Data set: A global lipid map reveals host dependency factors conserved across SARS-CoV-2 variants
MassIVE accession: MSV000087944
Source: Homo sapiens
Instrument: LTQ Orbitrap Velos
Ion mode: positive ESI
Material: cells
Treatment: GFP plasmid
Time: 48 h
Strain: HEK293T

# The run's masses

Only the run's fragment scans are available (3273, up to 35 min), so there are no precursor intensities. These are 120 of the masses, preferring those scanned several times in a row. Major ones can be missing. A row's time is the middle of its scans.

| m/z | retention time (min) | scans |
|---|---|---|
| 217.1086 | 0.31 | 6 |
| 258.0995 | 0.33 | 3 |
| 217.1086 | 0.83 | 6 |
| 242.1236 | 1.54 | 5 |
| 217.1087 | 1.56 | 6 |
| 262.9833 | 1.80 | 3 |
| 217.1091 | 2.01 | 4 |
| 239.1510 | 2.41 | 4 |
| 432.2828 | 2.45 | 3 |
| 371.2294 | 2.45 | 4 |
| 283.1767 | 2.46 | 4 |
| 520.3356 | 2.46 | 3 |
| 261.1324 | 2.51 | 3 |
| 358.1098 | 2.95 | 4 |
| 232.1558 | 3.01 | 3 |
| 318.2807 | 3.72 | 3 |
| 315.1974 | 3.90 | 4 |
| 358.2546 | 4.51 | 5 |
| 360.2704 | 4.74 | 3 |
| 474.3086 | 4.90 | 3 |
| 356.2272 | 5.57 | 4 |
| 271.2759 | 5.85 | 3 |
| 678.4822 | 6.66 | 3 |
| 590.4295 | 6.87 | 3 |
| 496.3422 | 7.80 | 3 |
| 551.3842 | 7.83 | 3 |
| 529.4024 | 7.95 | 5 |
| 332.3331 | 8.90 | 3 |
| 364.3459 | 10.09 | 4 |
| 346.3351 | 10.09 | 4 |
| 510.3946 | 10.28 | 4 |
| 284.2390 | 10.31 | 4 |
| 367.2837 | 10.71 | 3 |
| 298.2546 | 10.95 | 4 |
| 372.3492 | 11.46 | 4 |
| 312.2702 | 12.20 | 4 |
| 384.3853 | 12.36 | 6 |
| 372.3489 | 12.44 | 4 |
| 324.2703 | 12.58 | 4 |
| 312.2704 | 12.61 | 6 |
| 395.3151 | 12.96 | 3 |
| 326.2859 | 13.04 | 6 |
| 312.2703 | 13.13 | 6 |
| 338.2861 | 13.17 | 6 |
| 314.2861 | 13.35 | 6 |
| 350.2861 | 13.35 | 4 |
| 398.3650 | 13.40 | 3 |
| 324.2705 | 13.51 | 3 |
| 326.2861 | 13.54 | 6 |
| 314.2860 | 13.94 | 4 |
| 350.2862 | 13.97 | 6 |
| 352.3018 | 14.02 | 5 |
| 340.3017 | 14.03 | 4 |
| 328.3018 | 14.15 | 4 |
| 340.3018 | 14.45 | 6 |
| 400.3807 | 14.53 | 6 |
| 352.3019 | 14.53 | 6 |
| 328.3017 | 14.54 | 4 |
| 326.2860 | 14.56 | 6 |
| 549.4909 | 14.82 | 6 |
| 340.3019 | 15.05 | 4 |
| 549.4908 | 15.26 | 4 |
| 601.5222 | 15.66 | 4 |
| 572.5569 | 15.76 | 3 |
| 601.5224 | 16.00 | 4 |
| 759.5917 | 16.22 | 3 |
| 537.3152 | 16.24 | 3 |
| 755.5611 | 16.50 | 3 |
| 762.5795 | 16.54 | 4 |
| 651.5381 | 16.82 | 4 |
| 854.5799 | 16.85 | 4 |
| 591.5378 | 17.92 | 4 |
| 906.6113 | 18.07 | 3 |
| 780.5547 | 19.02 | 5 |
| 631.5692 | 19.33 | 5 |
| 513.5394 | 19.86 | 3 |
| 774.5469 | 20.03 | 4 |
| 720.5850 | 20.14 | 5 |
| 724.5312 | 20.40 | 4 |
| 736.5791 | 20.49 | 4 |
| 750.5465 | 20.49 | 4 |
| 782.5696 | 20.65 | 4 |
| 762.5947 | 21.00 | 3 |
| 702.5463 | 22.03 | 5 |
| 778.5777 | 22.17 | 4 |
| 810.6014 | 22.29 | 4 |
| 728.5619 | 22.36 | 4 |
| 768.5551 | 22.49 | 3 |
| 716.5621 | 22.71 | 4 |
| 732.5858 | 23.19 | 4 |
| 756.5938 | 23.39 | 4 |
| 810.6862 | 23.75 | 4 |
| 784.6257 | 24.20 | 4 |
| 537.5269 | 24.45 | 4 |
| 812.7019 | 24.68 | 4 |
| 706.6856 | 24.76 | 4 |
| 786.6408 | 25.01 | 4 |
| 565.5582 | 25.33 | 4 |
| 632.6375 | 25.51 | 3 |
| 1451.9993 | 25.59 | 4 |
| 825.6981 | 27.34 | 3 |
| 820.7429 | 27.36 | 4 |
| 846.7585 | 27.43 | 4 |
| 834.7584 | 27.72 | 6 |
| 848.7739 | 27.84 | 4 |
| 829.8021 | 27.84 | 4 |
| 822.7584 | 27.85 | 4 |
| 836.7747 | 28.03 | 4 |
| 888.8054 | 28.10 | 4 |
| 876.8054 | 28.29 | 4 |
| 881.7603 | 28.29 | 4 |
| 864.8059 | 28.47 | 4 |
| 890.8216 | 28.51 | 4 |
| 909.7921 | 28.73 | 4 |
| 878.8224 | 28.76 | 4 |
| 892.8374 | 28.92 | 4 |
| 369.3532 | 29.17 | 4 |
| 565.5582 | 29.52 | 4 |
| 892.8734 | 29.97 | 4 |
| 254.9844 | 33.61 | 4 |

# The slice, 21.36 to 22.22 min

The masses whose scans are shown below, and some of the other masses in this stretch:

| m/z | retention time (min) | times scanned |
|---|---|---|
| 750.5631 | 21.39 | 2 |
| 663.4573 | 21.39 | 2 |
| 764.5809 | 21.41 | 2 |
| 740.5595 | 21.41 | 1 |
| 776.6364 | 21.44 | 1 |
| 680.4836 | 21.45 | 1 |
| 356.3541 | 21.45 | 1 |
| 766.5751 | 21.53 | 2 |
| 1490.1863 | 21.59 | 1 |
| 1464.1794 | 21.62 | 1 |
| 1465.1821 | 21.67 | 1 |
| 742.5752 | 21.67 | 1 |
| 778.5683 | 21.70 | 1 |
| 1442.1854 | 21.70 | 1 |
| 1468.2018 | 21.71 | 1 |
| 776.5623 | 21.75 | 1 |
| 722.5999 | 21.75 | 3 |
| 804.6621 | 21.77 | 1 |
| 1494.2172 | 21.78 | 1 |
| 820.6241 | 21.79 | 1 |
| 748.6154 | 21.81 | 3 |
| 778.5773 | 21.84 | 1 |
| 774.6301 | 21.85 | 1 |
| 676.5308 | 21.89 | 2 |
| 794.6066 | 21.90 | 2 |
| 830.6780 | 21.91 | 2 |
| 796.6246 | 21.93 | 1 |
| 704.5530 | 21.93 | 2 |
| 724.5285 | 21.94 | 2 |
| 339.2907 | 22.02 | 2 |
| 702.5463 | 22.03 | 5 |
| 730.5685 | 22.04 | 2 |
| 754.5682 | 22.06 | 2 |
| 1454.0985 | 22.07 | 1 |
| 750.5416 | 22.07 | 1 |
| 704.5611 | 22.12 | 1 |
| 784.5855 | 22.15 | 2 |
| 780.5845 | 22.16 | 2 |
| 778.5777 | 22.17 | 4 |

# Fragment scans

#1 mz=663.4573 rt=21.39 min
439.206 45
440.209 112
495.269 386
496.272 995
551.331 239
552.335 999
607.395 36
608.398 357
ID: Likely Tris(2,4-di-tert-butylphenyl)phosphate, CC(C)(C)c1ccc(OP(=O)(Oc2ccc(C(C)(C)C)cc2C(C)(C)C)Oc2ccc(C(C)(C)C)cc2C(C)(C)C)c(C(C)(C)C)c1 (C42H63O4P, [M+H]+).

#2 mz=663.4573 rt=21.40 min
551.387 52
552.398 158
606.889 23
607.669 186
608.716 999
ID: The ion is C42H64O4P+. This scan alone may not settle the call. Much of the strong signal is not assigned to this ion.

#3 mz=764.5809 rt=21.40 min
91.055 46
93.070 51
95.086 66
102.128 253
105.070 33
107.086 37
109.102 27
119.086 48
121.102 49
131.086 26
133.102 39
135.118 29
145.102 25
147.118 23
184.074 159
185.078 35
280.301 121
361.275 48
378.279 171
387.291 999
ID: Small ions: 102.128 C6H16N+, 95.086 C7H11+, 93.070 C7H9+. Formula: undetermined. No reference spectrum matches.

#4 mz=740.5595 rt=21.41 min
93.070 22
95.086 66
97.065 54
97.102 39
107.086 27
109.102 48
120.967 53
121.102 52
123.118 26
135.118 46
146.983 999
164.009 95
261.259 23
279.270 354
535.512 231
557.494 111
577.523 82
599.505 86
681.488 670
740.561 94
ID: Ion C40H80NNaO7P+, likely [M+Na]+ of C40H80NO7P; structure open. Estimated probability 0.88. Class: Glycerophospholipids.
Assigned peaks:
- 95.086: C7H11+
- 97.065: C6H9O+
- 109.102: C8H13+
- 121.102: C9H13+
- 135.118: C10H15+
- 146.983: C2H5NaO4P+
- 164.009: C2H8NNaO4P+
- 279.270: C19H35O+
- 535.512: C35H67O3+
- 557.494: C35H66NaO3+
- 577.523: C37H69O4+
- 681.488: C37H71NaO7P+ loss of C3H9N
- 740.561: C40H80NNaO7P+ (precursor)

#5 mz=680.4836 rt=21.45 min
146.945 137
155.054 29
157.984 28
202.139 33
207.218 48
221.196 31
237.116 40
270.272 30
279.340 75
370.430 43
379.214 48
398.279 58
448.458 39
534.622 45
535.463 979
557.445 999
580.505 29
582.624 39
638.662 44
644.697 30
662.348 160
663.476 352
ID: Tentative composition C42H67NO4P+. Another ion of the same compound would help confirm this.

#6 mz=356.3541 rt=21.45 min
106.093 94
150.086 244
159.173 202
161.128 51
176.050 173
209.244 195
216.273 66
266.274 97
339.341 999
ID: The ion is C22H46NO2+.

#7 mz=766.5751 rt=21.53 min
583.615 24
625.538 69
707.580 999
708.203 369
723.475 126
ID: Tentative composition C44H81NO7P+. This scan alone may not settle the call.

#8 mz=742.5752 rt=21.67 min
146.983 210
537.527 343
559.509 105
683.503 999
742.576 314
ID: Ion C40H82NNaO7P+, likely [M+Na]+ of C40H82NO7P; structure open. Estimated probability 0.95. Class: Glycerophospholipids.
Assigned peaks:
- 146.983: C2H5NaO4P+
- 537.527: C35H69O3+
- 559.509: C35H68NaO3+
- 683.503: C37H73NaO7P+ loss of C3H9N
- 742.576: C40H82NNaO7P+ (precursor)

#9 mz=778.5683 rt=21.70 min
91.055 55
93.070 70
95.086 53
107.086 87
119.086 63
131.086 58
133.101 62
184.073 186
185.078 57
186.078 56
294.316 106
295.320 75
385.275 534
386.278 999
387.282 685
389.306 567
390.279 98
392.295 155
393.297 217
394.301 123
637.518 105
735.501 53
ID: Small ions: 131.086 C10H11+, 119.086 C9H11+, 107.086 C8H11+, 95.086 C7H11+, 93.070 C7H9+, 91.055 C7H7+. Formula: undetermined. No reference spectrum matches.

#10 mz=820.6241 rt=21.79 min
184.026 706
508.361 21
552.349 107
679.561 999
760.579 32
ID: Probably PC O-40:6, C48H86NO7P, as [M+H]+. This scan alone may not settle the call. Estimated probability 0.73.
Assigned peaks:
- 552.349: C30H51NO6P+

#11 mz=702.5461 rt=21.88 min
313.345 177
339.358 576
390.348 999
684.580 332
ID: Tentative composition C39H77NO7P+. This scan alone may not settle the call.

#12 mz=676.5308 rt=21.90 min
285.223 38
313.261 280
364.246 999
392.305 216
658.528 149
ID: The ion is C37H75NO7P+. This scan alone may not settle the call.

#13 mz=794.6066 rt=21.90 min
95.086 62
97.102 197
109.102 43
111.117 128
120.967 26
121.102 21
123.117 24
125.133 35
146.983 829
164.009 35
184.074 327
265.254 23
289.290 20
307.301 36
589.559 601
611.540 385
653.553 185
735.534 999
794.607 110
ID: A weak lead: PC O-36:2, C44H86NO7P, [M+Na]+. Estimated probability 0.65.
Assigned peaks:
- 95.086: C7H11+
- 97.102: C7H13+
- 109.102: C8H13+
- 111.117: C8H15+
- 146.983: C2H5NaO4P+
- 589.559: C39H73O3+
- 611.540: C39H72NaO3+
- 735.534: C41H77NaO7P+ loss of C3H9N
- 794.607: C44H86NNaO7P+ (precursor)

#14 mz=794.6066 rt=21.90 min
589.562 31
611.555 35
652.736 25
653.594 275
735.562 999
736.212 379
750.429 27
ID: The ion is C44H86NNaO7P+. This scan alone may not settle the call.

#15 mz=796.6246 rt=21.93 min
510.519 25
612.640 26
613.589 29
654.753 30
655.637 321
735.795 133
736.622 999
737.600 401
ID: Tentative composition C46H87NO7P+.

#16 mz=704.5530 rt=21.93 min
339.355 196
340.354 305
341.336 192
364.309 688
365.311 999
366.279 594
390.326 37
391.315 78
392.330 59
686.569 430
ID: The ion is C39H77NO7P+. Estimated probability 0.90. Class: Glycerophospholipids. The selected precursor is its M+2 isotope peak.

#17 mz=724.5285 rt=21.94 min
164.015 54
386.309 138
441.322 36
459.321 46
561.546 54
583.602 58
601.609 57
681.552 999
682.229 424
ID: The ion is C39H76NNaO7P+. This scan alone may not settle the call.

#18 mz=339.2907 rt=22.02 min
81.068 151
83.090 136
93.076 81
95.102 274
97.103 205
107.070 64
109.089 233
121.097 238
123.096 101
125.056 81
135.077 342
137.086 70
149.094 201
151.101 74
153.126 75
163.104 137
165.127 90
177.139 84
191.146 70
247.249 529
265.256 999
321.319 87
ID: Ion C21H39O3+, likely [M+H]+ of C21H38O3; structure open. Much of the strong signal is not assigned to this ion.

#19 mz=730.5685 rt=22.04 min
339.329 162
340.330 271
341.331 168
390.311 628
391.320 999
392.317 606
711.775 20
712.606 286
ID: Tentative composition C41H79NO7P+. The selected precursor is its M+2 isotope peak.

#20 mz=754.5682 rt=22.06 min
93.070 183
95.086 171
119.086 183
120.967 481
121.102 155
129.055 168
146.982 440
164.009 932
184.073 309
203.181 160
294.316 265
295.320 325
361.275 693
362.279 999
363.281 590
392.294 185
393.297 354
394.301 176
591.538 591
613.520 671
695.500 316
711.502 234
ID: Small ions: 129.055 C6H9O3+, 121.102 C9H13+, 119.086 C9H11+, 95.086 C7H11+, 93.070 C7H9+. Formula: undetermined. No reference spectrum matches.

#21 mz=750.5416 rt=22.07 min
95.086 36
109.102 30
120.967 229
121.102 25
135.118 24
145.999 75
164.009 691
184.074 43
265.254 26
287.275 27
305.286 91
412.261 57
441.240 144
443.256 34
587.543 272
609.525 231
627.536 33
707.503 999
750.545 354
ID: A weak lead: PE O-36:3, C41H78NO7P, [M+Na]+. Another ion of the same compound would help confirm this. Estimated probability 0.54.
Assigned peaks:
- 145.999: C2H6NNaO3P+
- 164.009: C2H8NNaO4P+
- 305.286: C21H37O+
- 412.261: C20H40NNaO4P+
- 441.240: C21H39NaO6P+
- 587.543: C39H71O3+
- 609.525: C39H70NaO3+
- 707.503: C39H73NaO7P+ loss of C2H5N
- 750.545: C41H78NNaO7P+ (precursor)

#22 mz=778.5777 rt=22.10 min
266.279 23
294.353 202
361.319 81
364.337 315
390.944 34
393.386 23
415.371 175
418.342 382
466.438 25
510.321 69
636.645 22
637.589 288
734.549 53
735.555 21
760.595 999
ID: Tentative composition C45H81NO7P+. Much of the strong signal is not assigned to this ion.

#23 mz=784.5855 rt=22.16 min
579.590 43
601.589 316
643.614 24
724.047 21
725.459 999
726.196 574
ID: Tentative composition C42H84NNaO8P+. This scan alone may not settle the call. Much of the strong signal is not assigned to this ion.

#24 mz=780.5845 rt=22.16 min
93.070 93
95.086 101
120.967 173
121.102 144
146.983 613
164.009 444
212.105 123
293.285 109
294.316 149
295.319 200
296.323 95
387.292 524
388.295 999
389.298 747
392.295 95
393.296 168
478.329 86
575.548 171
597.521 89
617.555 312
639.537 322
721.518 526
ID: Small ions: 121.102 C9H13+, 93.070 C7H9+. Formula: undetermined. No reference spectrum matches.

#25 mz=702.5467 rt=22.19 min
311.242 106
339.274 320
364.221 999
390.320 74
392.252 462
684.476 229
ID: The ion is C39H77NO7P+. This scan alone may not settle the call.

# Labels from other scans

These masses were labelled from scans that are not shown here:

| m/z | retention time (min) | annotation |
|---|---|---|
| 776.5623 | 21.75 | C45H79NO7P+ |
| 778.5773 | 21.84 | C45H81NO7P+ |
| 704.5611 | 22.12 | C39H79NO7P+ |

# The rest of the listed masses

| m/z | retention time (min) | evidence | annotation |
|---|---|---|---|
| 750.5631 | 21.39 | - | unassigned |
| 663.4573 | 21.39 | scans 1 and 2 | likely Tris(2,4-di-tert-butylphenyl)phosphate, C42H63O4P [M+H]+, usually a lab contaminant |
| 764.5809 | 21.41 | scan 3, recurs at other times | unassigned (perhaps background, or a peak's tail) |
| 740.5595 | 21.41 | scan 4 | probably C40H80NO7P [M+Na]+ |
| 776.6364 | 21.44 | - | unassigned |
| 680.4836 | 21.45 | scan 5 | tentatively C42H67NO4P+ |
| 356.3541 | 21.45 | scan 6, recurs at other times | probably C22H46NO2+ (perhaps background, or a peak's tail) |
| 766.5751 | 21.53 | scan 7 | tentatively C44H81NO7P+ |
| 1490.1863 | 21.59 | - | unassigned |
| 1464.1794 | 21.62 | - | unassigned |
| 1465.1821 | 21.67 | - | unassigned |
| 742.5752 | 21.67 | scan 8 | probably C40H82NO7P [M+Na]+ |
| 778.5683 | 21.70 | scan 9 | unassigned |
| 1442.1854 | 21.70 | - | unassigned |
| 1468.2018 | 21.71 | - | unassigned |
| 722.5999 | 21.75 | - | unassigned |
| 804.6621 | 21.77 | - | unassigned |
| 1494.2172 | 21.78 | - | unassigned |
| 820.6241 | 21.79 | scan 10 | likely PC O-40:6, C48H86NO7P [M+H]+ |
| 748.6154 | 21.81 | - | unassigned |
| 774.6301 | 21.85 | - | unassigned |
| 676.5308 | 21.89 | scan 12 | probably C37H75NO7P+ |
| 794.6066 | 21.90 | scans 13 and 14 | tentatively PC O-36:2, C44H86NO7P [M+Na]+ |
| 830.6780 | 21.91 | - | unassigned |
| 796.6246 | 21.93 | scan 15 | tentatively C46H87NO7P+ |
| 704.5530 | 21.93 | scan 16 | perhaps an isotope peak of C39H77NO7P+ |
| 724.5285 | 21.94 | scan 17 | probably C39H76NNaO7P+ |
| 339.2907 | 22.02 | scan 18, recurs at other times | probably C21H38O3 [M+H]+ (the spectrum may be mixed) (perhaps background, or a peak's tail) |
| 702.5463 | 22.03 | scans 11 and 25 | tentatively C39H77NO7P+ |
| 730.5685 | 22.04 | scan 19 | perhaps an isotope peak of C41H79NO7P+ |
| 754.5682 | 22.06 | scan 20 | unassigned |
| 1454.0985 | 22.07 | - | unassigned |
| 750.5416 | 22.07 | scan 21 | tentatively PE O-36:3, C41H78NO7P [M+Na]+ |
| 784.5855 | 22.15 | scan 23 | tentatively C42H84NNaO8P+ (the spectrum may be mixed) |
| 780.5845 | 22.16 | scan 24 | unassigned |
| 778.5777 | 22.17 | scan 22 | tentatively C45H81NO7P+ (the spectrum may be mixed) |